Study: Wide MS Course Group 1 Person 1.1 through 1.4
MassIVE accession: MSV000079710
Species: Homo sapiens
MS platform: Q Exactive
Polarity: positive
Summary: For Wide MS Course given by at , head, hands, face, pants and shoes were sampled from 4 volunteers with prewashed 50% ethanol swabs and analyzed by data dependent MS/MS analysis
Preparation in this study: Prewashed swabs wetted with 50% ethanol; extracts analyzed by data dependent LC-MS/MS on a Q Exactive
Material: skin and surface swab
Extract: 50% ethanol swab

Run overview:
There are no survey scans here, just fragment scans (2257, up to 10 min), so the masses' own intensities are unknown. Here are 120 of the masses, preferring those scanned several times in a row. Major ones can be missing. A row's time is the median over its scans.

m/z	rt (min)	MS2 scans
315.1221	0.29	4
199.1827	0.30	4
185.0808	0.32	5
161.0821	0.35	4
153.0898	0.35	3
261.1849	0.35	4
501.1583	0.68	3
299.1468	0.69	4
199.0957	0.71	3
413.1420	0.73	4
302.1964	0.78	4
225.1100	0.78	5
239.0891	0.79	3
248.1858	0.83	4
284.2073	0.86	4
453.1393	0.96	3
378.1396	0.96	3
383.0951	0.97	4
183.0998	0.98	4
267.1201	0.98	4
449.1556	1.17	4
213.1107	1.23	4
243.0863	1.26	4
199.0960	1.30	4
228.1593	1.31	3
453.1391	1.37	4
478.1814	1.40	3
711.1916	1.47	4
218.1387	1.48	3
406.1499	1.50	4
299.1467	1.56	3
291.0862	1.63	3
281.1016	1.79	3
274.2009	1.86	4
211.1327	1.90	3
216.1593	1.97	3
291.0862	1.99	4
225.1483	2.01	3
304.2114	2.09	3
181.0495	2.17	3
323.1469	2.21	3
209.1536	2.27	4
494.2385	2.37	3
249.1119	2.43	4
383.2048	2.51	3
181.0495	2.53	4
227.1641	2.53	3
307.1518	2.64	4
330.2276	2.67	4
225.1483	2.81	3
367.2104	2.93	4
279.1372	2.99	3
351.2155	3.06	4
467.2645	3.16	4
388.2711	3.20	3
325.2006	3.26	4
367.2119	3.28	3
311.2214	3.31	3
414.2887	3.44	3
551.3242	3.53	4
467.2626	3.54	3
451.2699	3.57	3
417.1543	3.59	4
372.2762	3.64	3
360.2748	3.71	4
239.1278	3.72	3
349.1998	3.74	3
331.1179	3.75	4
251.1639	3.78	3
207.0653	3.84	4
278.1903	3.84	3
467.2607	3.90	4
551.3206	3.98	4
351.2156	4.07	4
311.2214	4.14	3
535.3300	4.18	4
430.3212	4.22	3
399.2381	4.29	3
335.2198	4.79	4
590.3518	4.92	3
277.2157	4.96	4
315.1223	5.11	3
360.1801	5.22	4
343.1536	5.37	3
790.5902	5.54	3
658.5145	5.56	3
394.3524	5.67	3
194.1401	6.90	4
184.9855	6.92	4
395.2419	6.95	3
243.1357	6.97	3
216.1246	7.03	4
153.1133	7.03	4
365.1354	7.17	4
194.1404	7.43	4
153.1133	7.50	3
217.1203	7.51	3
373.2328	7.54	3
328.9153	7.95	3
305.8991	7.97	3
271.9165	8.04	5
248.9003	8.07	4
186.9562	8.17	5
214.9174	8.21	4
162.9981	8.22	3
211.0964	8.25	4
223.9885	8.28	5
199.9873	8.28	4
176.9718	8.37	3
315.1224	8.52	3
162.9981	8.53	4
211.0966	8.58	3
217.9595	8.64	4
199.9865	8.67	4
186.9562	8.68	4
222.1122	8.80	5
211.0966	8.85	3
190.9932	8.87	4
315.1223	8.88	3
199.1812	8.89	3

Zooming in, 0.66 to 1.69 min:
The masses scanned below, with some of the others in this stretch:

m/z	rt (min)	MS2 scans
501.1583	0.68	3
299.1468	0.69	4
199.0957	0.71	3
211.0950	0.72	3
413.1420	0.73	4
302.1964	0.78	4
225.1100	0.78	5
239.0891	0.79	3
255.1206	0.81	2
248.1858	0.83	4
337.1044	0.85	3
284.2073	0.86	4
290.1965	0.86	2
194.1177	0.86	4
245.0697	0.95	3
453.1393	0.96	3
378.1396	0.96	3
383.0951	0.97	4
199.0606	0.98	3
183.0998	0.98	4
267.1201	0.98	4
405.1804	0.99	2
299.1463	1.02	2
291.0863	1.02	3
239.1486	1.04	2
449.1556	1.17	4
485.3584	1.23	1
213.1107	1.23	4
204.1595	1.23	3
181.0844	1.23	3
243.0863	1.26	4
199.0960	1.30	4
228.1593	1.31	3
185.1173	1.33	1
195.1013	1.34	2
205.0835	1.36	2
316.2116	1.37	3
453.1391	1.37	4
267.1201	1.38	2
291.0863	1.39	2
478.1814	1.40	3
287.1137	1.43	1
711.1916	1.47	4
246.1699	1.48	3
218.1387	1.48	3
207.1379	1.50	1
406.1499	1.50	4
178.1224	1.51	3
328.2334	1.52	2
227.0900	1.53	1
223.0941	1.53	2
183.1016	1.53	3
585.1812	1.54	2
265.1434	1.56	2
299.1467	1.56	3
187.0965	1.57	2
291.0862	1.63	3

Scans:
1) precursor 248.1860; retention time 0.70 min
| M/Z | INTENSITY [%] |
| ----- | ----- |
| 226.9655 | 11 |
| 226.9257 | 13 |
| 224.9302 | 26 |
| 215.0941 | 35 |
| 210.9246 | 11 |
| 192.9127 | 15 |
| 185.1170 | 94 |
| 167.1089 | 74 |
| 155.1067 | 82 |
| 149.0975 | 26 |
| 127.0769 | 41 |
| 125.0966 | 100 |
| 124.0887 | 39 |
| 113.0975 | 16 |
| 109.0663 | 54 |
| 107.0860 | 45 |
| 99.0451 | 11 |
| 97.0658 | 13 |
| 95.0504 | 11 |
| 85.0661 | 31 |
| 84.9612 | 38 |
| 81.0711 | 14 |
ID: Best ion formula, uncertain: C12H26NO4+. A better scan would help confirm this.

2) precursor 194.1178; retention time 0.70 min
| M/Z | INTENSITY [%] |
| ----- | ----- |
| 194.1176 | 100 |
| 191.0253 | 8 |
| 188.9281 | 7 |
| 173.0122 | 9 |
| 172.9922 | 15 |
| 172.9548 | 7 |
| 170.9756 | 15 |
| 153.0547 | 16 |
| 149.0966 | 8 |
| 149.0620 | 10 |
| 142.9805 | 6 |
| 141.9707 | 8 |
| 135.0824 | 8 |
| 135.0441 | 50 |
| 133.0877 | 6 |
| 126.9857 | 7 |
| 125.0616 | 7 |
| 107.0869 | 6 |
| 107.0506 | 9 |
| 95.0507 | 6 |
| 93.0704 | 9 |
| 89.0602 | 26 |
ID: The ion is C11H16NO2+.

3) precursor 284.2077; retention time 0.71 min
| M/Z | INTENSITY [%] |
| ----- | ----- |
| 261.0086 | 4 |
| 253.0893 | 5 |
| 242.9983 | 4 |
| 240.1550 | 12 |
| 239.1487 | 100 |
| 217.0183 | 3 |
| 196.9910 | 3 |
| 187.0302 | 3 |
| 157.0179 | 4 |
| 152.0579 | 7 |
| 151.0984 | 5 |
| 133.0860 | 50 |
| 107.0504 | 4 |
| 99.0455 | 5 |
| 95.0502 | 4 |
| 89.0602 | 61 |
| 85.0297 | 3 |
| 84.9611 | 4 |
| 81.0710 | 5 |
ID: Ion C12H30NO6+, likely [M+NH4]+ of C12H26O6; structure open. A better scan would help confirm this.
Peak assignments:
  239.1487 = C10H23O6+ (loss of C2H7N)
  133.0860 = C6H13O3+
  89.0602 = C4H9O2+

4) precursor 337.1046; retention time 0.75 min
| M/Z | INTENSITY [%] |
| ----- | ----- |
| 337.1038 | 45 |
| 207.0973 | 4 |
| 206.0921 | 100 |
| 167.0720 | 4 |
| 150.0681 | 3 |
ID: The ion is C18H18NaO5+. Another ion of the same compound would help confirm this.

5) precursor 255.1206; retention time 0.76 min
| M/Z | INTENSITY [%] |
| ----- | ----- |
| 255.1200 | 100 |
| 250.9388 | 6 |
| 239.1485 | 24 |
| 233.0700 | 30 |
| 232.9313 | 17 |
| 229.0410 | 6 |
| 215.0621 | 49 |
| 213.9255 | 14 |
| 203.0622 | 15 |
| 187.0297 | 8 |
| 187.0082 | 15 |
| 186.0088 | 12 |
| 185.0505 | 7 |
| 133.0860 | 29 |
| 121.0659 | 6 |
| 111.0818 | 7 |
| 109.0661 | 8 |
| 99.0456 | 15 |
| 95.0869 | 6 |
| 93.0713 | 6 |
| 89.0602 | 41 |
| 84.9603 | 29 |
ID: Best ion formula, uncertain: C11H20NaO5+. Another ion of the same compound would help confirm this. Much of the strong signal is not assigned to this ion.

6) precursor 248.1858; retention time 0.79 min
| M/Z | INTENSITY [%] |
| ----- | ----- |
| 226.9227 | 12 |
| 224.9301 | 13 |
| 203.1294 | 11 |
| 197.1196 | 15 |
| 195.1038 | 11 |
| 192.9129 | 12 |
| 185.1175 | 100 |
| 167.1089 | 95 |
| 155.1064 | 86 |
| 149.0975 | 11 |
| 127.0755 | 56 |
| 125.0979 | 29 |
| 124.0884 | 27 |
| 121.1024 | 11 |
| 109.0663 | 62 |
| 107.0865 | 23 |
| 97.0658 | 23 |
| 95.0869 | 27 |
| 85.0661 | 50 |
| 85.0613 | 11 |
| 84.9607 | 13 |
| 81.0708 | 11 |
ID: Best ion formula, uncertain: C12H26NO4+.

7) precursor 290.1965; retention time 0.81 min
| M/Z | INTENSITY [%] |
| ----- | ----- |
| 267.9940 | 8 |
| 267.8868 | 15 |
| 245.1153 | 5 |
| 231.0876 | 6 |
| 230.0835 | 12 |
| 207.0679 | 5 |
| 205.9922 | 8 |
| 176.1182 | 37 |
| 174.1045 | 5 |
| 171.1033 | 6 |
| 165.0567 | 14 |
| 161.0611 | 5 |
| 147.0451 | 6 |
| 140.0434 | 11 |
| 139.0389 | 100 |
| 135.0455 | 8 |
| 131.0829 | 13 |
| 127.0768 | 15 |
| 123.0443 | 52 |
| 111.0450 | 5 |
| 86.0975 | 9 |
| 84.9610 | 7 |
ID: Best ion formula, uncertain: C14H28NO5+. This spectrum alone may not be enough to confirm it.
Peak assignments:
  147.0451 = C9H7O2+
  139.0389 = C7H7O3+
  123.0443 = C7H7O2+
  111.0450 = C6H7O2+

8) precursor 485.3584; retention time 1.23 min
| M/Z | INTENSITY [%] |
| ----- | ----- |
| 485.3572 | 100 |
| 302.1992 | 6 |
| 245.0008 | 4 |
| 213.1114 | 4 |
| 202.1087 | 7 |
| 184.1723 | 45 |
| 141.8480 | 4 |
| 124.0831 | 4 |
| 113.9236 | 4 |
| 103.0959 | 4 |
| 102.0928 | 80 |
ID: The ion is C26H49N2O6+. A better scan would help confirm this.

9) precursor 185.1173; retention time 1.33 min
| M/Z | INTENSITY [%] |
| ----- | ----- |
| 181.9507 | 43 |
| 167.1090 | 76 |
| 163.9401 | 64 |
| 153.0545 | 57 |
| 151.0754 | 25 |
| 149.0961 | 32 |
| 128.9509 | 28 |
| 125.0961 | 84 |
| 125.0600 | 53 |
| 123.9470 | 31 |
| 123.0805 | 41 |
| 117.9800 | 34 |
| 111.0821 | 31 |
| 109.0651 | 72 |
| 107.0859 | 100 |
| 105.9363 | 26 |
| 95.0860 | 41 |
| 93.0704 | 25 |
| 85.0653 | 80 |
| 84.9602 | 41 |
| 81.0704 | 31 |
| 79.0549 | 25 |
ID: Ion C10H17O3+, likely [M+H]+ of C10H16O3; structure open.

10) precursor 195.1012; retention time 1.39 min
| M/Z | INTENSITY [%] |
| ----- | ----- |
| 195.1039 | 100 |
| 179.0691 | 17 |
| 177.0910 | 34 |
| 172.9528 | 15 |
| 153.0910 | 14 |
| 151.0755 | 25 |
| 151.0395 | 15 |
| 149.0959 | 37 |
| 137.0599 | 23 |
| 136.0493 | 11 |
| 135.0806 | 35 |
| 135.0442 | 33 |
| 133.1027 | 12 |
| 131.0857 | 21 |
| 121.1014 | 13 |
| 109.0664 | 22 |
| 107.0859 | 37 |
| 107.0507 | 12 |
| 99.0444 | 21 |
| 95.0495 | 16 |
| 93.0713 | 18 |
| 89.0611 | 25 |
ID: Mass differences fit H2O to 177.0910, C2H2O to 153.0910, CH2O2 to 149.0959, CH2O2 + H2O to 131.0857. Candidate ion formulas, none certain: C11H15O3+ 0.88. Under C11H15O3+: peaks explained: 177.0910 C11H13O2+, 153.0910 C9H13O2+, 151.0755 C9H11O2+, 151.0395 C8H7O3+, 149.0959 C10H13O+, 137.0599 C8H9O2+, 135.0442 C8H7O2+, 131.0857 C10H11+, 107.0859 C8H11+, 99.0444 C5H7O2+, 95.0495 C6H7O+. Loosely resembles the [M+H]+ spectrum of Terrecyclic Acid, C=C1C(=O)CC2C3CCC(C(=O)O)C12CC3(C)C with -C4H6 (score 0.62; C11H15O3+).

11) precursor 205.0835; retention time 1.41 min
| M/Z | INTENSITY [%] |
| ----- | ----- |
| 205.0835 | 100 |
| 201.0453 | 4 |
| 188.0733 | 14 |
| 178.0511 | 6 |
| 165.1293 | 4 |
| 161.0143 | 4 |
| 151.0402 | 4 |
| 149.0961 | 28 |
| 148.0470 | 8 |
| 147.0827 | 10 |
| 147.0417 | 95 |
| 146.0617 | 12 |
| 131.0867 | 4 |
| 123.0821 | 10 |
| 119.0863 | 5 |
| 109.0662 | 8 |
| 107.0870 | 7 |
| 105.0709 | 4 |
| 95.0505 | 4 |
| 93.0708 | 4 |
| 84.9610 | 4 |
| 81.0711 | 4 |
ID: Ion C10H14NaO3+, likely [M+Na]+ of C10H14O3; structure open. Another ion of the same compound would help confirm this.
Peak assignments:
  205.0835 = precursor
  147.0417 = C7H8NaO2+ (loss of C3H6O)
  119.0863 = C9H11+ (loss of CH3NaO3)
  105.0709 = C8H9+ (loss of C2H5NaO3)
  93.0708 = C7H9+ (loss of C3H5NaO3)

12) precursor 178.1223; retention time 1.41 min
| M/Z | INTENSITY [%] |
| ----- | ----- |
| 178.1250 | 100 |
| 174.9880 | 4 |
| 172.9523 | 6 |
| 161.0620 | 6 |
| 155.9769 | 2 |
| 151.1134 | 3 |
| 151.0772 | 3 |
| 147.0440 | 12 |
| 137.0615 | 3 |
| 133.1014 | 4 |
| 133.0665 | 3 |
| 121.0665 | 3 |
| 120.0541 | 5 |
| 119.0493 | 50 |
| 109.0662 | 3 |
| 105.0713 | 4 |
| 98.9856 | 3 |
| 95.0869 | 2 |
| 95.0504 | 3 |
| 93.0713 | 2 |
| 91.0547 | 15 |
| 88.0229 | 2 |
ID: Mass differences fit C3H9N to 119.0493. By mass alone: 133.1014 C10H13+, 91.0547 C7H7+.

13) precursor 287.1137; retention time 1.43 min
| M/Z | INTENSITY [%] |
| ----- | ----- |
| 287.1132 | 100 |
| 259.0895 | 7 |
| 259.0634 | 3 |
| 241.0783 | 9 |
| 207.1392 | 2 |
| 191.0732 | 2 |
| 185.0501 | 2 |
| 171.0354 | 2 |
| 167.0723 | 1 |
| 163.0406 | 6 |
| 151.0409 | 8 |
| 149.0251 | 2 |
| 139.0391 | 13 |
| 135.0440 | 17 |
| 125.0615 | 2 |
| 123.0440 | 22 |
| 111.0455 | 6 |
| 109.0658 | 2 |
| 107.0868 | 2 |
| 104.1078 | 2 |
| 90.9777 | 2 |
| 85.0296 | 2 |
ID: Best ion formula, uncertain: C13H19O7+.
Peak assignments:
  287.1132 = precursor
  139.0391 = C7H7O3+ (loss of C6H12O4)
  135.0440 = C8H7O2+ (loss of C5H12O5)
  123.0440 = C7H7O2+ (loss of C6H12O5)
  109.0658 = C7H9O+ (loss of C6H10O6)

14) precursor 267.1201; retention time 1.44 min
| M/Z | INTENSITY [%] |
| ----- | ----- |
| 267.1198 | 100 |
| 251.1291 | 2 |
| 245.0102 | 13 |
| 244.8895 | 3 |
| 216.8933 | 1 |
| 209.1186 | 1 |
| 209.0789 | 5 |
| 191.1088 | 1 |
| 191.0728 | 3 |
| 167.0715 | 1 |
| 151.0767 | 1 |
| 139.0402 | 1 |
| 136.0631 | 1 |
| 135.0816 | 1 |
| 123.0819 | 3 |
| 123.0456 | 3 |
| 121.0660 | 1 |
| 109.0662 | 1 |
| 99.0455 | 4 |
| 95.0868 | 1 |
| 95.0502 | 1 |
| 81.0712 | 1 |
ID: Best ion formula, uncertain: C12H20NaO5+. A better scan would help confirm this.

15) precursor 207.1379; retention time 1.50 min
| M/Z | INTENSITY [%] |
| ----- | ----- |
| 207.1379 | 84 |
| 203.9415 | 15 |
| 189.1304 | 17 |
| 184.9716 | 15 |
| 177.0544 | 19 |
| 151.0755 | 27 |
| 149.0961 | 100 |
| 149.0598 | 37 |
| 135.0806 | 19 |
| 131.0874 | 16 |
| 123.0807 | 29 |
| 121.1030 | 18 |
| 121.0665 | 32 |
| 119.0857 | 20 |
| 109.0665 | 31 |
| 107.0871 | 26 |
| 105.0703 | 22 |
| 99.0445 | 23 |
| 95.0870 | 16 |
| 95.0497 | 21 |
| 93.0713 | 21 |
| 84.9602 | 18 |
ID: The ion is C13H19O2+. A better scan would help confirm this.

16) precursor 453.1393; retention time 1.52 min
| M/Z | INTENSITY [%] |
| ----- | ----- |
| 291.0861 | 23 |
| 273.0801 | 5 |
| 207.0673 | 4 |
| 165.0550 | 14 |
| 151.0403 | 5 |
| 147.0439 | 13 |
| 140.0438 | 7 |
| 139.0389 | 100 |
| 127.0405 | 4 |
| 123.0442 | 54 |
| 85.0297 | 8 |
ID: [M+H]+ of C21H24O11; a weak lead is Catechin 7-O-glucopyranoside, OCC1OC(Oc2cc(O)c3c(c2)OC(c2ccc(O)c(O)c2)C(O)C3)C(O)C(O)C1O or something close to it.
Peak assignments:
  291.0861 = C15H15O6+ (loss of C6H10O5)
  165.0550 = C9H9O3+
  147.0439 = C9H7O2+
  139.0389 = C7H7O3+
  123.0442 = C7H7O2+

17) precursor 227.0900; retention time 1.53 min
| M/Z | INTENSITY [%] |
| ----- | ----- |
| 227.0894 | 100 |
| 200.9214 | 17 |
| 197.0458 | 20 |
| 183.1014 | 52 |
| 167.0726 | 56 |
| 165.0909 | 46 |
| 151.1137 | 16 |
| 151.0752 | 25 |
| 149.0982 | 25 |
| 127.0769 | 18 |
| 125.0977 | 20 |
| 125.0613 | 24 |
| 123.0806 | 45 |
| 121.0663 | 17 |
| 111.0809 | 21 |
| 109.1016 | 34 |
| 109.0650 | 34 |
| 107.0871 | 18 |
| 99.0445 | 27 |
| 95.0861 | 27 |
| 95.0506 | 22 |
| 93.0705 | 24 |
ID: Best ion formula, uncertain: C9H16NaO5+. Another ion of the same compound would help confirm this.

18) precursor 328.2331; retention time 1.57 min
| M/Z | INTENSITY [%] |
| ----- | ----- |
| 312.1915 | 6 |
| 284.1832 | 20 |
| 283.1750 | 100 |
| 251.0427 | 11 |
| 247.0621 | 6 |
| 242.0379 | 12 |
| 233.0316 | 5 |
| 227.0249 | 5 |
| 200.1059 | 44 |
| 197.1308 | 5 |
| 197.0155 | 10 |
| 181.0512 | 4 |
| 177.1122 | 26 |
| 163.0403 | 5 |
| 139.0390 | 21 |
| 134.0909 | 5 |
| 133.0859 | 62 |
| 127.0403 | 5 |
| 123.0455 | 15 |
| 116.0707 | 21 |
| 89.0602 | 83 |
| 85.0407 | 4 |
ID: Best ion formula, uncertain: C14H34NO7+. Class: Organooxygen compounds. A better scan would help confirm this.
Peak assignments:
  283.1750 = C12H27O7+ (loss of C2H7N)
  177.1122 = C8H17O4+
  139.0390 = C7H7O3+
  133.0859 = C6H13O3+
  89.0602 = C4H9O2+

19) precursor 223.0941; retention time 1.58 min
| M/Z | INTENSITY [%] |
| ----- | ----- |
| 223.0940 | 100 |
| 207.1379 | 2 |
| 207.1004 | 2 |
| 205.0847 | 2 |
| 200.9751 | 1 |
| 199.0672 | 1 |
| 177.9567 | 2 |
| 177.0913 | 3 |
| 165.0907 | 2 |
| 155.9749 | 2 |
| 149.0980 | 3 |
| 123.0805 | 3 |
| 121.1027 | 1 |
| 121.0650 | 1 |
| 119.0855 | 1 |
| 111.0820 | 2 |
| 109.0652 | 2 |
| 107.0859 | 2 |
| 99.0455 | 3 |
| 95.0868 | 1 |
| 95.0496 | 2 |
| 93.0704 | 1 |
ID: The ion is C10H16NaO4+. A better scan would help confirm this.

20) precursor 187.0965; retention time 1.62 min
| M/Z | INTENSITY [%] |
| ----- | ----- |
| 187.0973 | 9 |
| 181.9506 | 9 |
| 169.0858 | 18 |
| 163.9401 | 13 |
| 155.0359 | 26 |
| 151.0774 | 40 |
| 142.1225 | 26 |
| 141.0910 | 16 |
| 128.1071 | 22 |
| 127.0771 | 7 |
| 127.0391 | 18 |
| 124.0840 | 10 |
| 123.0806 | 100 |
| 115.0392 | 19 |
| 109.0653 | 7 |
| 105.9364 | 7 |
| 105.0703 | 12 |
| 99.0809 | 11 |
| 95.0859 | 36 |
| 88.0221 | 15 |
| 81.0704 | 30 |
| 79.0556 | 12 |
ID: Ion C9H15O4+, likely [M+H]+ of C9H14O4; structure open.
Peak assignments:
  187.0973 = precursor
  169.0858 = C9H13O3+ (loss of H2O)
  141.0910 = C8H13O2+ (loss of CH2O2)
  127.0391 = C6H7O3+ (loss of C3H8O)
  115.0392 = C5H7O3+ (loss of C4H8O)
  109.0653 = C7H9O+ (loss of C2H6O3)
  105.0703 = C8H9+
  99.0809 = C6H11O+ (loss of C3H4O3)
  95.0859 = C7H11+ (loss of C2H4O4)
  81.0704 = C6H9+ (loss of C3H6O4)

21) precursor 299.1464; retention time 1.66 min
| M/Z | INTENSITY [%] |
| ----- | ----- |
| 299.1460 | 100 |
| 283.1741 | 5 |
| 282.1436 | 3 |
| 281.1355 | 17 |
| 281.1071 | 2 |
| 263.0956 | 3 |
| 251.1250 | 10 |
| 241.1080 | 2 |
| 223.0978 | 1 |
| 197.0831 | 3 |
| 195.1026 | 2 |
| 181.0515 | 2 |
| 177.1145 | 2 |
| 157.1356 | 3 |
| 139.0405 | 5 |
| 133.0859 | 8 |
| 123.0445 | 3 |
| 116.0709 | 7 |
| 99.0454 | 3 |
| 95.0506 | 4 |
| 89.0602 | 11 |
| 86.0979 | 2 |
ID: Mass differences fit H2O to 281.1355. By mass alone: 133.0859 C6H13O3+, 116.0709 C5H10NO2+, 89.0602 C4H9O2+.

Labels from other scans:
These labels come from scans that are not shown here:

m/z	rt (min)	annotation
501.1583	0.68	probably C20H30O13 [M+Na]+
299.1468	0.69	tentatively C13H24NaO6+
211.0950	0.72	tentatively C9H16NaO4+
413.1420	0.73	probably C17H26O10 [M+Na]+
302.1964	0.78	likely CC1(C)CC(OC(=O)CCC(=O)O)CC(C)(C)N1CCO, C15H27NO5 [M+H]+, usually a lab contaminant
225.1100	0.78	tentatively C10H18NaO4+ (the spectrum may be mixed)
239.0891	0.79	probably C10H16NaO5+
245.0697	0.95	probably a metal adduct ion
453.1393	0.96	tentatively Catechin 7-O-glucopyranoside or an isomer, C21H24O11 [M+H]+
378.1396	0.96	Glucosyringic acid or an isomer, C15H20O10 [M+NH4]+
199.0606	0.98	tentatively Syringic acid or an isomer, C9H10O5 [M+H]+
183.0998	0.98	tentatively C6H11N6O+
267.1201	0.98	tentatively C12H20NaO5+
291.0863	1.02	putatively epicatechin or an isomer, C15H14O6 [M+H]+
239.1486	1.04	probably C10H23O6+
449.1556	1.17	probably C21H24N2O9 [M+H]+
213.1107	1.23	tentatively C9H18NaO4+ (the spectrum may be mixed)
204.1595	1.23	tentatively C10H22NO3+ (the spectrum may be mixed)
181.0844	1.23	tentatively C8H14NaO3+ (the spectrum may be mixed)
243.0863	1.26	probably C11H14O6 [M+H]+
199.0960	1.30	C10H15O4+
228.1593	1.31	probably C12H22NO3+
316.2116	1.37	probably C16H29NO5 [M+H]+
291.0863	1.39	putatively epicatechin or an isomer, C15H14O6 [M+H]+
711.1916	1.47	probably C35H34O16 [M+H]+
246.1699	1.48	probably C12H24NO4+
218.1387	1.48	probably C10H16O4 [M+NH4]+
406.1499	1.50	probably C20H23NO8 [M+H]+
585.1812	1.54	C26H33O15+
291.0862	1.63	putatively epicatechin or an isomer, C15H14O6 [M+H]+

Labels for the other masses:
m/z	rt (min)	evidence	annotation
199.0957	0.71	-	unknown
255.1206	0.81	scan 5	tentatively C11H20NaO5+ (the spectrum may be mixed)
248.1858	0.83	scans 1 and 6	tentatively C12H26NO4+
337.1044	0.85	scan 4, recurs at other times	probably C18H18NaO5+ (perhaps background, or a peak's tail)
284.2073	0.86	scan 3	probably C12H26O6 [M+NH4]+
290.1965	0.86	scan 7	tentatively C14H28NO5+
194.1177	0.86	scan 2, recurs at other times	probably C11H16NO2+ (perhaps background, or a peak's tail)
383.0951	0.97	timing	probably [M+Na]+ of the molecule that gives 378.1396 (Glucosyringic acid or an isomer)
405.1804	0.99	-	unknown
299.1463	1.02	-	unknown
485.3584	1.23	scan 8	probably C26H49N2O6+
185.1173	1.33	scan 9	probably C10H16O3 [M+H]+
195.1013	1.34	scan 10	unknown
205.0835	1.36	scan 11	probably C10H14O3 [M+Na]+
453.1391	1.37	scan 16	tentatively Catechin 7-O-glucopyranoside or an isomer, C21H24O11 [M+H]+
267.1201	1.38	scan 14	tentatively C12H20NaO5+
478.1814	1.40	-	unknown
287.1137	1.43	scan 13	tentatively C13H19O7+
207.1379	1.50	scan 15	probably C13H19O2+
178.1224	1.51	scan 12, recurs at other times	unknown (perhaps background, or a peak's tail)
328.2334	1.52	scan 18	tentatively C14H34NO7+
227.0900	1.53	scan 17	tentatively C9H16NaO5+
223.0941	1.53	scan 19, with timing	probably [M+Na]+ of the molecule that gives 218.1387 (C10H16O4)
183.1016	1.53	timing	probably [M+H-H2O]+ of the molecule that gives 218.1387 (C10H16O4)
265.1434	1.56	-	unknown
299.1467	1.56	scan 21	unknown
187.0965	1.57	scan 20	probably C9H14O4 [M+H]+

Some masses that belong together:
- At 0.96 min, 2 masses probably come from one molecule, Glucosyringic acid or an isomer (C15H20O10): 378.1396 [M+NH4]+ and 383.0951 [M+Na]+.
- At 1.48 min, 3 masses probably come from one molecule, C10H16O4: 218.1387 [M+NH4]+, 223.0941 [M+Na]+ and 183.1016 [M+H-H2O]+.